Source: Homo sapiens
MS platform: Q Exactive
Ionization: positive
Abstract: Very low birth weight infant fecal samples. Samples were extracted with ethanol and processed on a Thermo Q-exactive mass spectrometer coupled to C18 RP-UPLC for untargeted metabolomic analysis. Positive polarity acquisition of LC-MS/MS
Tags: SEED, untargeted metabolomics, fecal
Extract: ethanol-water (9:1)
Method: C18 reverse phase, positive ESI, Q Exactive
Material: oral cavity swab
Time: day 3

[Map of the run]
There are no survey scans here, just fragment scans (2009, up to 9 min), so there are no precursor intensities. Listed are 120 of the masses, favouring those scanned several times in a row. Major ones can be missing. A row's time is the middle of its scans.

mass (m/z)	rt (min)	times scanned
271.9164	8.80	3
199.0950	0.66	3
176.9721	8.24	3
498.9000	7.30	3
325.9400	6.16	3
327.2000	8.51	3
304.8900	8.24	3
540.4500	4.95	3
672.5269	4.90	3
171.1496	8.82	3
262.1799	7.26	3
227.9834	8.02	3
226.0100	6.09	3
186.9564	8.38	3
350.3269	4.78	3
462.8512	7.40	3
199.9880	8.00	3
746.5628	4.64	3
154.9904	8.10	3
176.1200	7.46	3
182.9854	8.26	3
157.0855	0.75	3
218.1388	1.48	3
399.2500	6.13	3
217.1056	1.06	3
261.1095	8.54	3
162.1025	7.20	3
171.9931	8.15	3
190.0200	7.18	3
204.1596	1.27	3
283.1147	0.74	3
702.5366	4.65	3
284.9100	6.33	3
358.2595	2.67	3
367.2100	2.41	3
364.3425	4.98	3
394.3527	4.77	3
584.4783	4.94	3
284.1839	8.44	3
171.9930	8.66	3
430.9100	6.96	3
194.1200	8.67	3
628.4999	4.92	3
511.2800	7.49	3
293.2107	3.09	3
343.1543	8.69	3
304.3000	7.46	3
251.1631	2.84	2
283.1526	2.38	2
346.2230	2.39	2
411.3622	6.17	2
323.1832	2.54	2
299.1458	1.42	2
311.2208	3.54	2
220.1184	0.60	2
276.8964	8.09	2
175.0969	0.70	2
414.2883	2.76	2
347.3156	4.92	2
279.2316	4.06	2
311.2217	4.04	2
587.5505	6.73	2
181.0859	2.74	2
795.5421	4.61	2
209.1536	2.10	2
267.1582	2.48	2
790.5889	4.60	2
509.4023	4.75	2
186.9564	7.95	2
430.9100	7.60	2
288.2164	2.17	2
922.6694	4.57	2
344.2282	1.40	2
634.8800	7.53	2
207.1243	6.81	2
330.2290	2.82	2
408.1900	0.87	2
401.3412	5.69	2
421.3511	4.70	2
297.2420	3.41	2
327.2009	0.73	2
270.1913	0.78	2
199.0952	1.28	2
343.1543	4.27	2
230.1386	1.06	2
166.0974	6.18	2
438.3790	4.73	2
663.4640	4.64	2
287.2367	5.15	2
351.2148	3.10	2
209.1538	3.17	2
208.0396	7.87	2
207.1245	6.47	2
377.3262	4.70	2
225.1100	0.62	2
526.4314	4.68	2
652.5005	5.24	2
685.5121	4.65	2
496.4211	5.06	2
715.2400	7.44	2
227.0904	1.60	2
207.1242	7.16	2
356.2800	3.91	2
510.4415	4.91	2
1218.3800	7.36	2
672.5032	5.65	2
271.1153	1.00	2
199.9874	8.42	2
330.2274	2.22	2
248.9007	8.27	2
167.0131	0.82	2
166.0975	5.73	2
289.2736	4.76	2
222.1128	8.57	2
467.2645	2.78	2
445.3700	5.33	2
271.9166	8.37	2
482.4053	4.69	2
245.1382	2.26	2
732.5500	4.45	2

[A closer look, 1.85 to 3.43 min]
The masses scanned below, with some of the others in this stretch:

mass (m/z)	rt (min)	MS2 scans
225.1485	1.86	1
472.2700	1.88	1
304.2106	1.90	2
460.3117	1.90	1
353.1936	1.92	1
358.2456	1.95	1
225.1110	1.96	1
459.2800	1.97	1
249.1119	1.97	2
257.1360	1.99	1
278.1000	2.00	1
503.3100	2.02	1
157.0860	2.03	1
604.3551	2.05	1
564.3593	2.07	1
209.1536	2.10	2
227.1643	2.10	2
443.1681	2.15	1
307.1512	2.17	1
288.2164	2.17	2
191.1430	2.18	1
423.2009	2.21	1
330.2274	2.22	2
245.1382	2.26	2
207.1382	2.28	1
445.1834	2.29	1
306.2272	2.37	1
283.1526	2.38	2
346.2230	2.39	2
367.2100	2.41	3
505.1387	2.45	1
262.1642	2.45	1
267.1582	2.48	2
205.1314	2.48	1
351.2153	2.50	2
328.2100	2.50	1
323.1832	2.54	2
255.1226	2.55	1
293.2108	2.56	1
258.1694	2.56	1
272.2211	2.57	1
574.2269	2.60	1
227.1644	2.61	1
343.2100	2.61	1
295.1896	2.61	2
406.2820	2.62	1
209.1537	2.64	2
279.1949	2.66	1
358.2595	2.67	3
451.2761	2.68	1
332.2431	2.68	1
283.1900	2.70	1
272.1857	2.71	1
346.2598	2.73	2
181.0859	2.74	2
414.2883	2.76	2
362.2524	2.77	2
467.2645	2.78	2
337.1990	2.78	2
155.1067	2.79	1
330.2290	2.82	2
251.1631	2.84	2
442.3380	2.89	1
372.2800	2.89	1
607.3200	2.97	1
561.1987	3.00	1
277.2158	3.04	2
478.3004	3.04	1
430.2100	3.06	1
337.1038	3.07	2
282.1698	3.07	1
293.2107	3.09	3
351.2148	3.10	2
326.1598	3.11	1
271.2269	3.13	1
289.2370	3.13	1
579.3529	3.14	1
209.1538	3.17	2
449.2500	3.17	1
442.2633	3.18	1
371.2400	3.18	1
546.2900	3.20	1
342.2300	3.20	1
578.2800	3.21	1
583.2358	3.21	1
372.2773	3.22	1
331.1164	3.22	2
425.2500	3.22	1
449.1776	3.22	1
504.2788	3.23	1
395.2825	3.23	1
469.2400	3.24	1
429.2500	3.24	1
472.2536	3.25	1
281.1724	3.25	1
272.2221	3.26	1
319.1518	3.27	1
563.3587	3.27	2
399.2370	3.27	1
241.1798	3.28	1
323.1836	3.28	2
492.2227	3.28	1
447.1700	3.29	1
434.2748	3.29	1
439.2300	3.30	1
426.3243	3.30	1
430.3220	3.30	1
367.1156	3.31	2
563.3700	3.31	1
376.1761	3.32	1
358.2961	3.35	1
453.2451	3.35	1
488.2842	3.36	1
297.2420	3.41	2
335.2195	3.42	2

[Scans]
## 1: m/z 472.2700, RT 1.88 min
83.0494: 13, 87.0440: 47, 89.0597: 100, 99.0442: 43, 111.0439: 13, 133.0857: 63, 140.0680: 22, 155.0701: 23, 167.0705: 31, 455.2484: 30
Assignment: Tentative formulas, best first: C27H38NO6+ 0.69. If C27H38NO6+: fragments: 167.0705 C9H11O3+, 155.0701 C8H11O3+, 111.0439 C6H7O2+, 99.0442 C5H7O2+, 87.0440 C4H7O2+, 83.0494 C5H7O+.

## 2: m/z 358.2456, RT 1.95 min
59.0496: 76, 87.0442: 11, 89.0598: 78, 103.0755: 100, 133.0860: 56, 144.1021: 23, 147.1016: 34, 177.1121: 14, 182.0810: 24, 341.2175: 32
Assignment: Composition C15H36NO8+; not identified further. Class: Organooxygen compounds.
Fragment ions: m/z 59.0496 C3H7O+; m/z 87.0442 C4H7O2+; m/z 89.0598 C4H9O2+; m/z 103.0755 C5H11O2+; m/z 133.0860 C6H13O3+; m/z 147.1016 C7H15O3+; m/z 177.1121 C8H17O4+; m/z 182.0810 C9H12NO3+; m/z 341.2175 C15H33O8+ loss of NH3

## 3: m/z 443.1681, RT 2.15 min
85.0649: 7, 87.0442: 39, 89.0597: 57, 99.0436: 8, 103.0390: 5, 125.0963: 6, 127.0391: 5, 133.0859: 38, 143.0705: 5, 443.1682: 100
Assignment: Ion formula probably C22H28NaO8+.
Fragment ions: m/z 85.0649 C5H9O+; m/z 87.0442 C4H7O2+; m/z 89.0597 C4H9O2+; m/z 99.0436 C5H7O2+; m/z 103.0390 C4H7O3+; m/z 125.0963 C8H13O+; m/z 127.0391 C6H7O3+; m/z 133.0859 C6H13O3+; m/z 143.0705 C7H11O3+; m/z 443.1682 C22H28NaO8+ (precursor)

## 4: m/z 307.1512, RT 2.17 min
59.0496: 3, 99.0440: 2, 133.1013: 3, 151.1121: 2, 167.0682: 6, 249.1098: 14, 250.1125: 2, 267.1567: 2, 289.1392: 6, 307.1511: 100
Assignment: C15H24NaO5+; most likely C15H24O5 as [M+Na]+. No structure assigned.
Fragment ions: m/z 59.0496 C3H7O+; m/z 99.0440 C5H7O2+; m/z 133.1013 C10H13+; m/z 151.1121 C10H15O+; m/z 167.0682 C7H12NaO3+; m/z 249.1098 C12H18NaO4+ loss of C3H6O; m/z 307.1511 C15H24NaO5+ (precursor)

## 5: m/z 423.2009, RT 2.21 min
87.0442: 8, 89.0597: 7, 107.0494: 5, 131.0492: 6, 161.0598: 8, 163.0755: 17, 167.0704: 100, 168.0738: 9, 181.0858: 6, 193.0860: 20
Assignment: Composition C22H31O8+; not identified further. Class: Dibenzylbutane lignans.
Fragment ions: m/z 87.0442 C4H7O2+; m/z 89.0597 C4H9O2+; m/z 107.0494 C7H7O+; m/z 131.0492 C9H7O+; m/z 161.0598 C10H9O2+; m/z 163.0755 C10H11O2+; m/z 167.0704 C9H11O3+; m/z 181.0858 C10H13O3+; m/z 193.0860 C11H13O3+

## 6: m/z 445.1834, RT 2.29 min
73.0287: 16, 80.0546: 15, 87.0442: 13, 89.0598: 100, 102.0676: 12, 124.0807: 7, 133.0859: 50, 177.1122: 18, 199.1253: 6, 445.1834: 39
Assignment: Ion formula probably C24H29O8+. This scan alone may not settle the call.
Fragment ions: m/z 73.0287 C3H5O2+; m/z 87.0442 C4H7O2+; m/z 89.0598 C4H9O2+; m/z 133.0859 C6H13O3+; m/z 177.1122 C8H17O4+; m/z 445.1834 C24H29O8+ (precursor)

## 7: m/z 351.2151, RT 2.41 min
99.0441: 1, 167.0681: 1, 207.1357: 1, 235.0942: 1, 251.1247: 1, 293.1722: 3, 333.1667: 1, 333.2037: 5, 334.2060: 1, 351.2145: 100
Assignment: C18H32NaO5+; most likely C18H32O5 as [M+Na]+. No structure assigned.
Fragment ions: m/z 99.0441 C5H7O2+; m/z 167.0681 C7H12NaO3+; m/z 207.1357 C11H20NaO2+; m/z 235.0942 C11H16NaO4+; m/z 251.1247 C12H20NaO4+; m/z 293.1722 C15H26NaO4+ loss of C3H6O; m/z 333.2037 C18H30NaO4+ loss of H2O; m/z 351.2145 C18H32NaO5+ (precursor)

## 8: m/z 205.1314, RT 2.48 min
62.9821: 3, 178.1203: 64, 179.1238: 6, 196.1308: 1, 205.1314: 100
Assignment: Composition C10H18N2NaO+; not identified further.
Fragment ions: m/z 178.1203 C9H17NNaO+ loss of HCN; m/z 205.1314 C10H18N2NaO+ (precursor)

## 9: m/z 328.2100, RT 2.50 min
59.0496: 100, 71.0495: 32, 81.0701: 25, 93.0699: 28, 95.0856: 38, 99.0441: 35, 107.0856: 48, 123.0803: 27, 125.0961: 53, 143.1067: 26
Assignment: Ion formula probably C17H30NO5+. This ion alone may not settle the call.
Fragment ions: m/z 59.0496 C3H7O+; m/z 71.0495 C4H7O+; m/z 81.0701 C6H9+; m/z 93.0699 C7H9+; m/z 95.0856 C7H11+; m/z 99.0441 C5H7O2+; m/z 107.0856 C8H11+; m/z 123.0803 C8H11O+; m/z 125.0961 C8H13O+; m/z 143.1067 C8H15O2+

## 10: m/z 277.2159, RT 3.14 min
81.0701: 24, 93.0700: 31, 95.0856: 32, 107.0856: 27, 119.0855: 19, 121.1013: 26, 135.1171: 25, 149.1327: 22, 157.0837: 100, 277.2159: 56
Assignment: Composition C18H29O2+; not identified further. Class: Fatty Acyls.
Fragment ions: m/z 81.0701 C6H9+; m/z 93.0700 C7H9+; m/z 95.0856 C7H11+; m/z 107.0856 C8H11+; m/z 119.0855 C9H11+; m/z 121.1013 C9H13+; m/z 135.1171 C10H15+; m/z 149.1327 C11H17+; m/z 277.2159 C18H29O2+ (precursor)

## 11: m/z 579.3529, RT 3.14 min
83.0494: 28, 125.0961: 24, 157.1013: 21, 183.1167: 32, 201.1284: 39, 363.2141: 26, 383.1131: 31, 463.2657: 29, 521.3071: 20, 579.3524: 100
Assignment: Ion formula probably C32H51O9+. This ion alone may not settle the call.
Fragment ions: m/z 83.0494 C5H7O+; m/z 125.0961 C8H13O+; m/z 157.1013 C12H13+; m/z 183.1167 C14H15+; m/z 201.1284 C14H17O+; m/z 579.3524 C32H51O9+ (precursor)

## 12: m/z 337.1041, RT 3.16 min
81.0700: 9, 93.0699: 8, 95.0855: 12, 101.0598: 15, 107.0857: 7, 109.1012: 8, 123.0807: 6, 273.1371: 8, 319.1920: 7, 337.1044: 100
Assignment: Ion formula probably C15H22KO6+. This scan alone may not settle the call.
Fragment ions: m/z 81.0700 C6H9+; m/z 93.0699 C7H9+; m/z 95.0855 C7H11+; m/z 101.0598 C5H9O2+; m/z 107.0857 C8H11+; m/z 109.1012 C8H13+; m/z 123.0807 C8H11O+; m/z 337.1044 C15H22KO6+ (precursor)

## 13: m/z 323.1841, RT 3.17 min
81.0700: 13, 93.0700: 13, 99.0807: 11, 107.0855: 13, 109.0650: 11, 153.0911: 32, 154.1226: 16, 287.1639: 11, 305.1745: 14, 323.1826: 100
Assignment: Mass differences fit H2O to 305.1745, 2 H2O to 287.1639. Low-mass fragments fit 154.1226 C9H16NO+, 109.0650 C7H9O+, 107.0855 C8H11+, 99.0807 C6H11O+, 93.0700 C7H9+, 81.0700 C6H9+.

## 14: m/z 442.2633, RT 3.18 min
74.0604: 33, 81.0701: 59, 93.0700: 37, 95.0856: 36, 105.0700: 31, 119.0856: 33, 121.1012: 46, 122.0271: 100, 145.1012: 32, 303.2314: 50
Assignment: C23H40NO5S+; most likely C23H39NO5S as [M+H]+. No structure assigned.
Fragment ions: m/z 74.0604 C3H8NO+; m/z 81.0701 C6H9+; m/z 93.0700 C7H9+; m/z 95.0856 C7H11+; m/z 105.0700 C8H9+; m/z 119.0856 C9H11+; m/z 121.1012 C9H13+; m/z 122.0271 C3H8NO2S+; m/z 145.1012 C11H13+; m/z 303.2314 C20H31O2+
Ranked candidates for C23H39NO5S [M+H]+: CCCCCC=CCC(O)C(CC=CCC=CCCCC(=O)O)SCC(N)C(=O)O (in silico): 0.14; Leukotriene E3, CCCCCCCCC=CC=CC=CC(SCC(N)C(=O)O)C(O)CCCC(=O)O: 0.13; not listed: 0.73

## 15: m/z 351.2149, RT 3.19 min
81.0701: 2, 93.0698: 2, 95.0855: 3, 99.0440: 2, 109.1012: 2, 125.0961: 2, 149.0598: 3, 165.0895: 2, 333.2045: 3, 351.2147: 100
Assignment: Ion formula probably C18H32NaO5+.
Fragment ions: m/z 81.0701 C6H9+; m/z 93.0698 C7H9+; m/z 95.0855 C7H11+; m/z 99.0440 C5H7O2+; m/z 109.1012 C8H13+; m/z 125.0961 C8H13O+; m/z 149.0598 C9H9O2+; m/z 165.0895 C8H14NaO2+; m/z 333.2045 C18H30NaO4+ loss of H2O; m/z 351.2147 C18H32NaO5+ (precursor)

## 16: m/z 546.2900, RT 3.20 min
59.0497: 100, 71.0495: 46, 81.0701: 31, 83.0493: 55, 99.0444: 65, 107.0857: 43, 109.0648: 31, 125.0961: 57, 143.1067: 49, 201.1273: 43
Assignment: Ion formula probably C26H44NO11+. This spectrum alone may not be enough to confirm it.
Fragment ions: m/z 59.0497 C3H7O+; m/z 71.0495 C4H7O+; m/z 81.0701 C6H9+; m/z 83.0493 C5H7O+; m/z 99.0444 C5H7O2+; m/z 107.0857 C8H11+; m/z 109.0648 C7H9O+; m/z 125.0961 C8H13O+; m/z 143.1067 C8H15O2+; m/z 201.1273 C14H17O+

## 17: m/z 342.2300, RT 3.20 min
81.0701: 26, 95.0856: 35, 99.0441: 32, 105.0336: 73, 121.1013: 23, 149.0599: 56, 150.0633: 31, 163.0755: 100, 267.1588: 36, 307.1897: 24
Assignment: Low-mass fragments fit 121.1013 C9H13+, 99.0441 C5H7O2+, 95.0856 C7H11+, 81.0701 C6H9+.

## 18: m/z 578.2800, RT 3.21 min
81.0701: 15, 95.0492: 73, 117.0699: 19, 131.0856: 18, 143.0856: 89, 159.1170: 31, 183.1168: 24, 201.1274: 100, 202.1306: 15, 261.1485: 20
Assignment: C26H44NO13+; most likely C26H40O13 as [M+NH4]+. No structure assigned.
Fragment ions: m/z 81.0701 C6H9+; m/z 95.0492 C6H7O+; m/z 117.0699 C9H9+; m/z 131.0856 C10H11+; m/z 143.0856 C11H11+; m/z 159.1170 C12H15+; m/z 183.1168 C14H15+; m/z 201.1274 C14H17O+; m/z 261.1485 C16H21O3+

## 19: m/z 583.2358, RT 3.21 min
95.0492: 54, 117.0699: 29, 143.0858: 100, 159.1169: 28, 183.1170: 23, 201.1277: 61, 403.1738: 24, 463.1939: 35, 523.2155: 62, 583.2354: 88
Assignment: Appears at about the same time as scan 18, and the two masses fit one molecule, C26H40O13, as [M+NH4]+ there and [M+Na]+ here. That would make the ion C26H40NaO13+.
Fragment ions: m/z 95.0492 C6H7O+; m/z 117.0699 C9H9+; m/z 143.0858 C11H11+; m/z 159.1169 C12H15+; m/z 183.1170 C14H15+; m/z 201.1277 C14H17O+; m/z 403.1738 C20H28NaO7+; m/z 463.1939 C22H32NaO9+; m/z 523.2155 C24H36NaO11+ loss of C2H4O2; m/z 583.2354 C26H40NaO13+ (precursor)

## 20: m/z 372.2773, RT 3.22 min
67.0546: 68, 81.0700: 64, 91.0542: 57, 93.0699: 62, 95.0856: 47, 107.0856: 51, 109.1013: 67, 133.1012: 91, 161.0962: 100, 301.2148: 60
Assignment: Low-mass fragments fit 133.1012 C10H13+, 109.1013 C8H13+, 107.0856 C8H11+, 95.0856 C7H11+, 93.0699 C7H9+, 91.0542 C7H7+, 81.0700 C6H9+, 67.0546 C5H7+. Commonly read as 91.0542 (benzyl or tropylium), though other structures fit.

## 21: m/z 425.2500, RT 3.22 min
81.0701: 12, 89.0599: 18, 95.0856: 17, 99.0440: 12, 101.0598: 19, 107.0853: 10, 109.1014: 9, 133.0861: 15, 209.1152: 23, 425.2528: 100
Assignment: Ion formula probably C21H38NaO7+. This scan alone may not settle the call.
Fragment ions: m/z 81.0701 C6H9+; m/z 89.0599 C4H9O2+; m/z 95.0856 C7H11+; m/z 99.0440 C5H7O2+; m/z 101.0598 C5H9O2+; m/z 107.0853 C8H11+; m/z 109.1014 C8H13+; m/z 133.0861 C6H13O3+; m/z 209.1152 C10H18NaO3+; m/z 425.2528 C21H38NaO7+ (precursor)

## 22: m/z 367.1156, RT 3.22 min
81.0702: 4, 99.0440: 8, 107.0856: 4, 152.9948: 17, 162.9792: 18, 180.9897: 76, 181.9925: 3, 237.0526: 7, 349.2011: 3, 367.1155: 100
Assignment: Ion formula probably C19H20NaO6+. This scan alone may not settle the call.
Fragment ions: m/z 81.0702 C6H9+; m/z 99.0440 C5H7O2+; m/z 107.0856 C8H11+; m/z 237.0526 C13H10NaO3+; m/z 367.1155 C19H20NaO6+ (precursor)

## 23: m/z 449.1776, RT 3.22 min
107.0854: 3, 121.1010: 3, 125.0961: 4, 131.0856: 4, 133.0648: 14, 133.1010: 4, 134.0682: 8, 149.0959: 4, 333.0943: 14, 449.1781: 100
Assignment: C21H30NaO9+; most likely C21H30O9 as [M+Na]+. No structure assigned. This ion alone may not settle the call.
Fragment ions: m/z 107.0854 C8H11+; m/z 121.1010 C9H13+; m/z 125.0961 C8H13O+; m/z 131.0856 C10H11+; m/z 133.0648 C9H9O+; m/z 133.1010 C10H13+; m/z 149.0959 C10H13O+; m/z 333.0943 C15H18NaO7+; m/z 449.1781 C21H30NaO9+ (precursor)

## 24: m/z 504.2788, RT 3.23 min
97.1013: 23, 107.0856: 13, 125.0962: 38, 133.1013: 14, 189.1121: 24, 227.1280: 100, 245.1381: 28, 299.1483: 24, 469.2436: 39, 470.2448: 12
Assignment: C24H42NO10+; most likely C24H38O10 as [M+NH4]+. No structure assigned. This scan alone may not settle the call.
Fragment ions: m/z 97.1013 C7H13+; m/z 107.0856 C8H11+; m/z 125.0962 C8H13O+; m/z 133.1013 C10H13+; m/z 189.1121 C9H17O4+; m/z 227.1280 C12H19O4+; m/z 245.1381 C12H21O5+; m/z 299.1483 C15H23O6+; m/z 469.2436 C24H37O9+ loss of H2O + NH3

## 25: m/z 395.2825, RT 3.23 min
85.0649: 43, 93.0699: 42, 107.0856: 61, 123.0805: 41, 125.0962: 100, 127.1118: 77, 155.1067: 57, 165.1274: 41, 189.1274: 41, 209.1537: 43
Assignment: Low-mass fragments fit 155.1067 C9H15O2+, 127.1118 C8H15O+, 125.0962 C8H13O+, 123.0805 C8H11O+, 107.0856 C8H11+, 93.0699 C7H9+, 85.0649 C5H9O+. Tentative formulas, best first: C20H43O5S+ 0.20; C22H40N2O2P+ 0.09.

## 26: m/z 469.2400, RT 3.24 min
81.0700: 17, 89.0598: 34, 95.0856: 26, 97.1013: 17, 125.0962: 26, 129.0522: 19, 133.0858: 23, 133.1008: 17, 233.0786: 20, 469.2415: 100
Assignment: Comes out with scan 24, and together they fit one molecule, C24H38O10, as [M+NH4]+ there and [M+H-H2O]+ here. From this scan alone: Ion formula probably C22H38NaO9+.
Fragment ions: m/z 81.0700 C6H9+; m/z 89.0598 C4H9O2+; m/z 95.0856 C7H11+; m/z 97.1013 C7H13+; m/z 125.0962 C8H13O+; m/z 129.0522 C4H10NaO3+; m/z 133.0858 C6H13O3+; m/z 133.1008 C10H13+; m/z 233.0786 C11H14NaO4+; m/z 469.2415 C22H38NaO9+ (precursor)

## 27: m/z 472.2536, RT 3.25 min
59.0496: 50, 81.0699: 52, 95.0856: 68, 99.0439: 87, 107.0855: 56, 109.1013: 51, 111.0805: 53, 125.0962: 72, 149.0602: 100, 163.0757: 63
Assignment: Ion formula probably C21H39NNaO9+. This ion alone may not settle the call.
Fragment ions: m/z 59.0496 C3H7O+; m/z 81.0699 C6H9+; m/z 95.0856 C7H11+; m/z 99.0439 C5H7O2+; m/z 107.0855 C8H11+; m/z 109.1013 C8H13+; m/z 111.0805 C7H11O+; m/z 125.0962 C8H13O+; m/z 149.0602 C9H9O2+; m/z 163.0757 C10H11O2+

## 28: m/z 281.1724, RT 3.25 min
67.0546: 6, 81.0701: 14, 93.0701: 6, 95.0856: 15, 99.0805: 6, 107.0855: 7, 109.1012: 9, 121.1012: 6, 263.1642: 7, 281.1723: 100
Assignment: C14H26NaO4+; most likely C14H26O4 as [M+Na]+. No structure assigned. This scan alone may not settle the call.
Fragment ions: m/z 67.0546 C5H7+; m/z 81.0701 C6H9+; m/z 93.0701 C7H9+; m/z 95.0856 C7H11+; m/z 99.0805 C6H11O+; m/z 107.0855 C8H11+; m/z 109.1012 C8H13+; m/z 121.1012 C9H13+; m/z 281.1723 C14H26NaO4+ (precursor)
Ranked candidates for C14H26O4 [M+Na]+: Tetradecanedioic acid, O=C(O)CCCCCCCCCCCCC(=O)O: 0.14; not listed: 0.86

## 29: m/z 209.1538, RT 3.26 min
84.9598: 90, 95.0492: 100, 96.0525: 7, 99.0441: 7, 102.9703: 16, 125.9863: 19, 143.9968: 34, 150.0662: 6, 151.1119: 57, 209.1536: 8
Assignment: C13H21O2+; most likely C13H20O2 as [M+H]+. No structure assigned. Much of the strong signal is not assigned to this ion.

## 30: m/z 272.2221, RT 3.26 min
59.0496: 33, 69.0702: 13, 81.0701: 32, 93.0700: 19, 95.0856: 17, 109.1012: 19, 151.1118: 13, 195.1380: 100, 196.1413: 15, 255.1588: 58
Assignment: C15H30NO3+; most likely C15H26O3 as [M+NH4]+. No structure assigned.
Fragment ions: m/z 59.0496 C3H7O+; m/z 69.0702 C5H9+; m/z 81.0701 C6H9+; m/z 93.0700 C7H9+; m/z 95.0856 C7H11+; m/z 109.1012 C8H13+; m/z 195.1380 C12H19O2+

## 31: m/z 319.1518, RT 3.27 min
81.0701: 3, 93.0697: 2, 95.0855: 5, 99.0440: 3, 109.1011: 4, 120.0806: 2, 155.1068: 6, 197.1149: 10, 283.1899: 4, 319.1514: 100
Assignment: Low-mass fragments fit 155.1068 C9H15O2+, 120.0806 C8H10N+, 109.1011 C8H13+, 99.0440 C5H7O2+, 95.0855 C7H11+, 93.0697 C7H9+, 81.0701 C6H9+. Commonly read as 120.0806 (phenylalanine immonium), though other structures fit.

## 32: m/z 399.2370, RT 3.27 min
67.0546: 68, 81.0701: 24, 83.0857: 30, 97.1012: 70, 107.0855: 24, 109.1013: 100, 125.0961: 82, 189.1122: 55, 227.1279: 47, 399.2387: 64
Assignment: Ion formula probably C21H35O7+. This scan alone may not settle the call.
Fragment ions: m/z 67.0546 C5H7+; m/z 81.0701 C6H9+; m/z 83.0857 C6H11+; m/z 97.1012 C7H13+; m/z 107.0855 C8H11+; m/z 109.1013 C8H13+; m/z 125.0961 C8H13O+; m/z 189.1122 C9H17O4+; m/z 227.1279 C12H19O4+; m/z 399.2387 C21H35O7+ (precursor)

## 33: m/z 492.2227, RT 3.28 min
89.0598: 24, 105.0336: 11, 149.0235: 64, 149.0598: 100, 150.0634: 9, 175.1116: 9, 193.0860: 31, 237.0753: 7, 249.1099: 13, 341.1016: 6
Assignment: C25H34NO9+; most likely C25H30O9 as [M+NH4]+. No structure assigned.
Fragment ions: m/z 89.0598 C4H9O2+; m/z 105.0336 C7H5O+; m/z 149.0235 C8H5O3+; m/z 149.0598 C9H9O2+; m/z 175.1116 C12H15O+; m/z 193.0860 C11H13O3+; m/z 237.0753 C12H13O5+

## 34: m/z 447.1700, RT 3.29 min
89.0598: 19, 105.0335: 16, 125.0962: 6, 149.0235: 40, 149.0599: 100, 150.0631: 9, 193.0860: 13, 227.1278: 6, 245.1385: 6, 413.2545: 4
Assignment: Low-mass fragments fit 125.0962 C8H13O+, 89.0598 C4H9O2+. Commonly read as 89.0598 (polyethylene glycol unit), though other structures fit.

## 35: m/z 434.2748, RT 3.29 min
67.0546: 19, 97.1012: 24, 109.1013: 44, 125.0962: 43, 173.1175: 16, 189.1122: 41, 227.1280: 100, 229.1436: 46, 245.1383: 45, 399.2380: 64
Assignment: C21H40NO8+; most likely C21H36O8 as [M+NH4]+. No structure assigned.
Fragment ions: m/z 67.0546 C5H7+; m/z 97.1012 C7H13+; m/z 109.1013 C8H13+; m/z 125.0962 C8H13O+; m/z 173.1175 C9H17O3+; m/z 189.1122 C9H17O4+; m/z 227.1280 C12H19O4+; m/z 229.1436 C12H21O4+; m/z 245.1383 C12H21O5+; m/z 399.2380 C21H35O7+ loss of H2O + NH3

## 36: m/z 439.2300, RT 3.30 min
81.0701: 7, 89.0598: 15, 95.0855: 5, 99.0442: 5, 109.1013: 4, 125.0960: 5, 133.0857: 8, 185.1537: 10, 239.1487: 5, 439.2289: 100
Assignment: Elutes with scan 35, and together they fit one molecule, C21H36O8, as [M+NH4]+ there and [M+Na]+ here. So this ion is probably C21H36NaO8+.
Fragment ions: m/z 81.0701 C6H9+; m/z 89.0598 C4H9O2+; m/z 95.0855 C7H11+; m/z 99.0442 C5H7O2+; m/z 109.1013 C8H13+; m/z 125.0960 C8H13O+; m/z 133.0857 C6H13O3+; m/z 185.1537 C11H21O2+; m/z 239.1487 C10H23O6+; m/z 439.2289 C21H36NaO8+ (precursor)

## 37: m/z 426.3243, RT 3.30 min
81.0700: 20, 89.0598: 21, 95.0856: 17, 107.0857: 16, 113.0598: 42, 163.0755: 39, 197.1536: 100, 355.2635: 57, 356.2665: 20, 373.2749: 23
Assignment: Low-mass fragments fit 113.0598 C6H9O2+, 107.0857 C8H11+, 95.0856 C7H11+, 89.0598 C4H9O2+, 81.0700 C6H9+. Commonly read as 89.0598 (polyethylene glycol unit), though other structures fit.

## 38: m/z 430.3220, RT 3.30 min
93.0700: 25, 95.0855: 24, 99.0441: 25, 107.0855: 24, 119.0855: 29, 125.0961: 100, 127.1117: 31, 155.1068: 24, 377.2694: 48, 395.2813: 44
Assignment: Low-mass fragments fit 155.1068 C9H15O2+, 127.1117 C8H15O+, 125.0961 C8H13O+, 119.0855 C9H11+, 107.0855 C8H11+, 99.0441 C5H7O2+, 95.0855 C7H11+, 93.0700 C7H9+.

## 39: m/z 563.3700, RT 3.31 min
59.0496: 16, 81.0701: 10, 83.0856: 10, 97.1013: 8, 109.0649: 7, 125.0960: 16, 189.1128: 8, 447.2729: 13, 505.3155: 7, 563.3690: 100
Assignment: Low-mass fragments fit 109.0649 C7H9O+, 97.1013 C7H13+, 83.0856 C6H11+, 81.0701 C6H9+, 59.0496 C3H7O+. Tentative formulas, best first: C31H51N2O7+ 0.35.

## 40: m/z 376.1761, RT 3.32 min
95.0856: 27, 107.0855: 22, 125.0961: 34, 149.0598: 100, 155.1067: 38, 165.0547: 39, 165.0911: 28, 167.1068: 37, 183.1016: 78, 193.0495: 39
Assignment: [M+NH4]+ of C20H22O6; a weak lead is Triethylene glycol dibenzoate, O=C(OCCOCCOCCOC(=O)c1ccccc1)c1ccccc1 or something close to it.
Fragment ions: m/z 95.0856 C7H11+; m/z 107.0855 C8H11+; m/z 125.0961 C8H13O+; m/z 149.0598 C9H9O2+; m/z 155.1067 C9H15O2+; m/z 165.0547 C9H9O3+; m/z 165.0911 C10H13O2+; m/z 167.1068 C10H15O2+; m/z 183.1016 C10H15O3+; m/z 193.0495 C10H9O4+
Ranked candidates for C20H22O6 [M+NH4]+: Triethylene glycol dibenzoate, O=C(OCCOCCOCCOC(=O)c1ccccc1)c1ccccc1: 0.25; not listed: 0.75

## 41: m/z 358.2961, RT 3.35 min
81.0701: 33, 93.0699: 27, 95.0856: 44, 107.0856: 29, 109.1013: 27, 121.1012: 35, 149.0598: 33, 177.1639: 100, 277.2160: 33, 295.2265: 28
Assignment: C20H40NO4+; most likely C20H36O4 as [M+NH4]+. No structure assigned.
Fragment ions: m/z 81.0701 C6H9+; m/z 93.0699 C7H9+; m/z 95.0856 C7H11+; m/z 107.0856 C8H11+; m/z 109.1013 C8H13+; m/z 121.1012 C9H13+; m/z 149.0598 C9H9O2+; m/z 177.1639 C13H21+; m/z 277.2160 C18H29O2+; m/z 295.2265 C18H31O3+

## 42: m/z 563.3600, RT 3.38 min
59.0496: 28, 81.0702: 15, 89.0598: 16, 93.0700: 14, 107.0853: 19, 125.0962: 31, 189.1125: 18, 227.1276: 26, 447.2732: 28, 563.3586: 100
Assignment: Low-mass fragments fit 125.0962 C8H13O+, 107.0853 C8H11+, 93.0700 C7H9+, 89.0598 C4H9O2+, 81.0702 C6H9+, 59.0496 C3H7O+. Commonly read as 89.0598 (polyethylene glycol unit), though other structures fit. Tentative formulas, best first: C32H51O8+ 0.27.

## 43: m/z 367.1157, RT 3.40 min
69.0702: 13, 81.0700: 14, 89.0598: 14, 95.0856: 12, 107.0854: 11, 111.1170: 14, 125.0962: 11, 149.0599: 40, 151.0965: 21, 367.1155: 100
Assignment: Ion formula probably C19H20NaO6+. This scan alone may not settle the call.
Fragment ions: m/z 69.0702 C5H9+; m/z 81.0700 C6H9+; m/z 89.0598 C4H9O2+; m/z 95.0856 C7H11+; m/z 107.0854 C8H11+; m/z 111.1170 C8H15+; m/z 125.0962 C8H13O+; m/z 149.0599 C9H9O2+; m/z 367.1155 C19H20NaO6+ (precursor)

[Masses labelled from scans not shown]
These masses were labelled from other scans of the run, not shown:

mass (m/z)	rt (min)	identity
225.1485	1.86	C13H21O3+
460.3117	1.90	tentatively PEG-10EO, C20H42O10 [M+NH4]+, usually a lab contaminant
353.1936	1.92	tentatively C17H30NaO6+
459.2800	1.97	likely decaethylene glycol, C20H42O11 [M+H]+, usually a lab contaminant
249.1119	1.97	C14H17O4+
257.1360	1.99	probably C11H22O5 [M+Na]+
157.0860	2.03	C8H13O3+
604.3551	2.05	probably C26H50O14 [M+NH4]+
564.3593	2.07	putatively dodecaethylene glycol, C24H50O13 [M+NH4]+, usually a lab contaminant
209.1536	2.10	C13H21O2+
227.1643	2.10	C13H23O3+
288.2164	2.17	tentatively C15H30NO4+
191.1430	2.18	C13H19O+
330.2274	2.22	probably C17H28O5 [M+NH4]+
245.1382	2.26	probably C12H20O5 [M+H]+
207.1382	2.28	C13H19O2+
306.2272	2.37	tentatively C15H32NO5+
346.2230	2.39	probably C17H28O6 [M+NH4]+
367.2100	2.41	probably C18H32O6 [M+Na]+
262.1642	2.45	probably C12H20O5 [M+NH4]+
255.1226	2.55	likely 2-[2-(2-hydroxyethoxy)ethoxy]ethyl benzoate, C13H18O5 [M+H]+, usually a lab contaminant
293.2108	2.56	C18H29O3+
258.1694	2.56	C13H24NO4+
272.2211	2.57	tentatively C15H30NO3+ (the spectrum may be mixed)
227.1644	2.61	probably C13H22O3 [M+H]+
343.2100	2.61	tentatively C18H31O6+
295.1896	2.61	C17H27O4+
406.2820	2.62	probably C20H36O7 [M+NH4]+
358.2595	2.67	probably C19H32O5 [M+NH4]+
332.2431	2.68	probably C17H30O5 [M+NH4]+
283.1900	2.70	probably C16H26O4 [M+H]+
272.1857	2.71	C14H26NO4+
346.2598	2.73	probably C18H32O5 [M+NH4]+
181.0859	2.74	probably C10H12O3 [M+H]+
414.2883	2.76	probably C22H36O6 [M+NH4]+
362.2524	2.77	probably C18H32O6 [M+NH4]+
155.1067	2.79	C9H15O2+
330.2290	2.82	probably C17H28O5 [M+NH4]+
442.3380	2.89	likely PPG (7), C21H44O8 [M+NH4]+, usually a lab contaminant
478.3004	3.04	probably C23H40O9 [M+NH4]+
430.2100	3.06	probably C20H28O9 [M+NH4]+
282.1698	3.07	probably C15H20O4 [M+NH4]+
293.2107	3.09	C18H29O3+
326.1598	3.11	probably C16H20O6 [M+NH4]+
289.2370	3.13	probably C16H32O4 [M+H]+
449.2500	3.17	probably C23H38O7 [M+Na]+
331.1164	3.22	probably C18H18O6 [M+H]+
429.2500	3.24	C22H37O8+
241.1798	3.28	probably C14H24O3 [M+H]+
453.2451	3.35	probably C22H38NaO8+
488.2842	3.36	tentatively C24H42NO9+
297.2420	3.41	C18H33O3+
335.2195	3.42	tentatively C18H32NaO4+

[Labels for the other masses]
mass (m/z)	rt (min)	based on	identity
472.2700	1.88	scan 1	unknown
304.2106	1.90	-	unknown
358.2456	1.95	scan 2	C15H36NO8+
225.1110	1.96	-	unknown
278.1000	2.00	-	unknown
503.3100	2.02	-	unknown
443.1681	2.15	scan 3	tentatively C22H28NaO8+
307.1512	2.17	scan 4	probably C15H24O5 [M+Na]+
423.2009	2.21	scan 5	C22H31O8+
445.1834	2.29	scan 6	tentatively C24H29O8+
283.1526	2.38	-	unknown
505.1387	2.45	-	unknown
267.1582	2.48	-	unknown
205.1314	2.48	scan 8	C10H18N2NaO+
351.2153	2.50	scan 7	probably C18H32O5 [M+Na]+
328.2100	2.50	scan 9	tentatively C17H30NO5+
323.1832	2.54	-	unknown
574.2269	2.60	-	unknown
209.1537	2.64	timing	probably [M+H-H2O]+ of the molecule that gives 227.1644 (C13H22O3)
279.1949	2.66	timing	probably [M+H-2H2O]+ of the molecule that gives 332.2431 (C17H30O5)
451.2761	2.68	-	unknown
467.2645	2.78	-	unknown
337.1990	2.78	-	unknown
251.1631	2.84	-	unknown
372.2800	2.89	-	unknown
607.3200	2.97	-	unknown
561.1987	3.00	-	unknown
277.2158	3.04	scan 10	C18H29O2+
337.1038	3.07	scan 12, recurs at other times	tentatively C15H22KO6+ (perhaps background, or a peak's tail)
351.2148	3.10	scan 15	tentatively C18H32NaO5+
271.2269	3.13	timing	probably [M+H-H2O]+ of the molecule that gives 289.2370 (C16H32O4)
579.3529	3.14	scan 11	tentatively C32H51O9+
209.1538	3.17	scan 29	probably C13H20O2 [M+H]+ (the spectrum may be mixed)
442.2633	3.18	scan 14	probably C23H39NO5S [M+H]+
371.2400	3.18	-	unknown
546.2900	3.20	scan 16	tentatively C26H44NO11+
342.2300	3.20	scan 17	unknown
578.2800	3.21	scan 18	probably C26H40O13 [M+NH4]+
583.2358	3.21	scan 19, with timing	probably [M+Na]+ of the molecule that gives 578.2800 (C26H40O13)
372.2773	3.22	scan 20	unknown
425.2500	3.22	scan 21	tentatively C21H38NaO7+
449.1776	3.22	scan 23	probably C21H30O9 [M+Na]+
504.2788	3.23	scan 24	probably C24H38O10 [M+NH4]+
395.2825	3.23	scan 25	unknown
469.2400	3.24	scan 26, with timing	tentatively C22H38NaO9+, though it may just be [M+H-H2O]+ of the molecule that gives 504.2788 (C24H38O10)
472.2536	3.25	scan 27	tentatively C21H39NNaO9+
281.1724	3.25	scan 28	probably C14H26O4 [M+Na]+
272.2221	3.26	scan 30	probably C15H26O3 [M+NH4]+
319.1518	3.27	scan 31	unknown
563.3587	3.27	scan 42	unknown
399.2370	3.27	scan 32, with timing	probably [M+H-H2O]+ of the molecule that gives 434.2748 (C21H36O8)
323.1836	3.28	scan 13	unknown
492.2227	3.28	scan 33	probably C25H30O9 [M+NH4]+
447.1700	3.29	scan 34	unknown
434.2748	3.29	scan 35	probably C21H36O8 [M+NH4]+
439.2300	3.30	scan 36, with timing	probably [M+Na]+ of the molecule that gives 434.2748 (C21H36O8)
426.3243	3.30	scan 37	unknown
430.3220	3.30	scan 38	unknown
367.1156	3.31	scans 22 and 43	tentatively C19H20NaO6+
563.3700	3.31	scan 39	unknown
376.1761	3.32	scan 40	tentatively Triethylene glycol dibenzoate or an isomer, C20H22O6 [M+NH4]+, usually a lab contaminant
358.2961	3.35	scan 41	probably C20H36O4 [M+NH4]+

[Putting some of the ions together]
- At 2.61 min, 2 masses probably come from one molecule, C13H22O3: 227.1644 [M+H]+ and 209.1537 [M+H-H2O]+.
- At 2.68 min, 2 masses probably come from one molecule, C17H30O5: 332.2431 [M+NH4]+ and 279.1949 [M+H-2H2O]+.
- At 3.13 min, 2 masses probably come from one molecule, C16H32O4: 289.2370 [M+H]+ and 271.2269 [M+H-H2O]+.
- At 3.21 min, 2 masses probably come from one molecule, C26H40O13: 578.2800 [M+NH4]+ and 583.2358 [M+Na]+.
- At 3.29 min, 3 masses probably come from one molecule, C21H36O8: 434.2748 [M+NH4]+, 439.2300 [M+Na]+ and 399.2370 [M+H-H2O]+.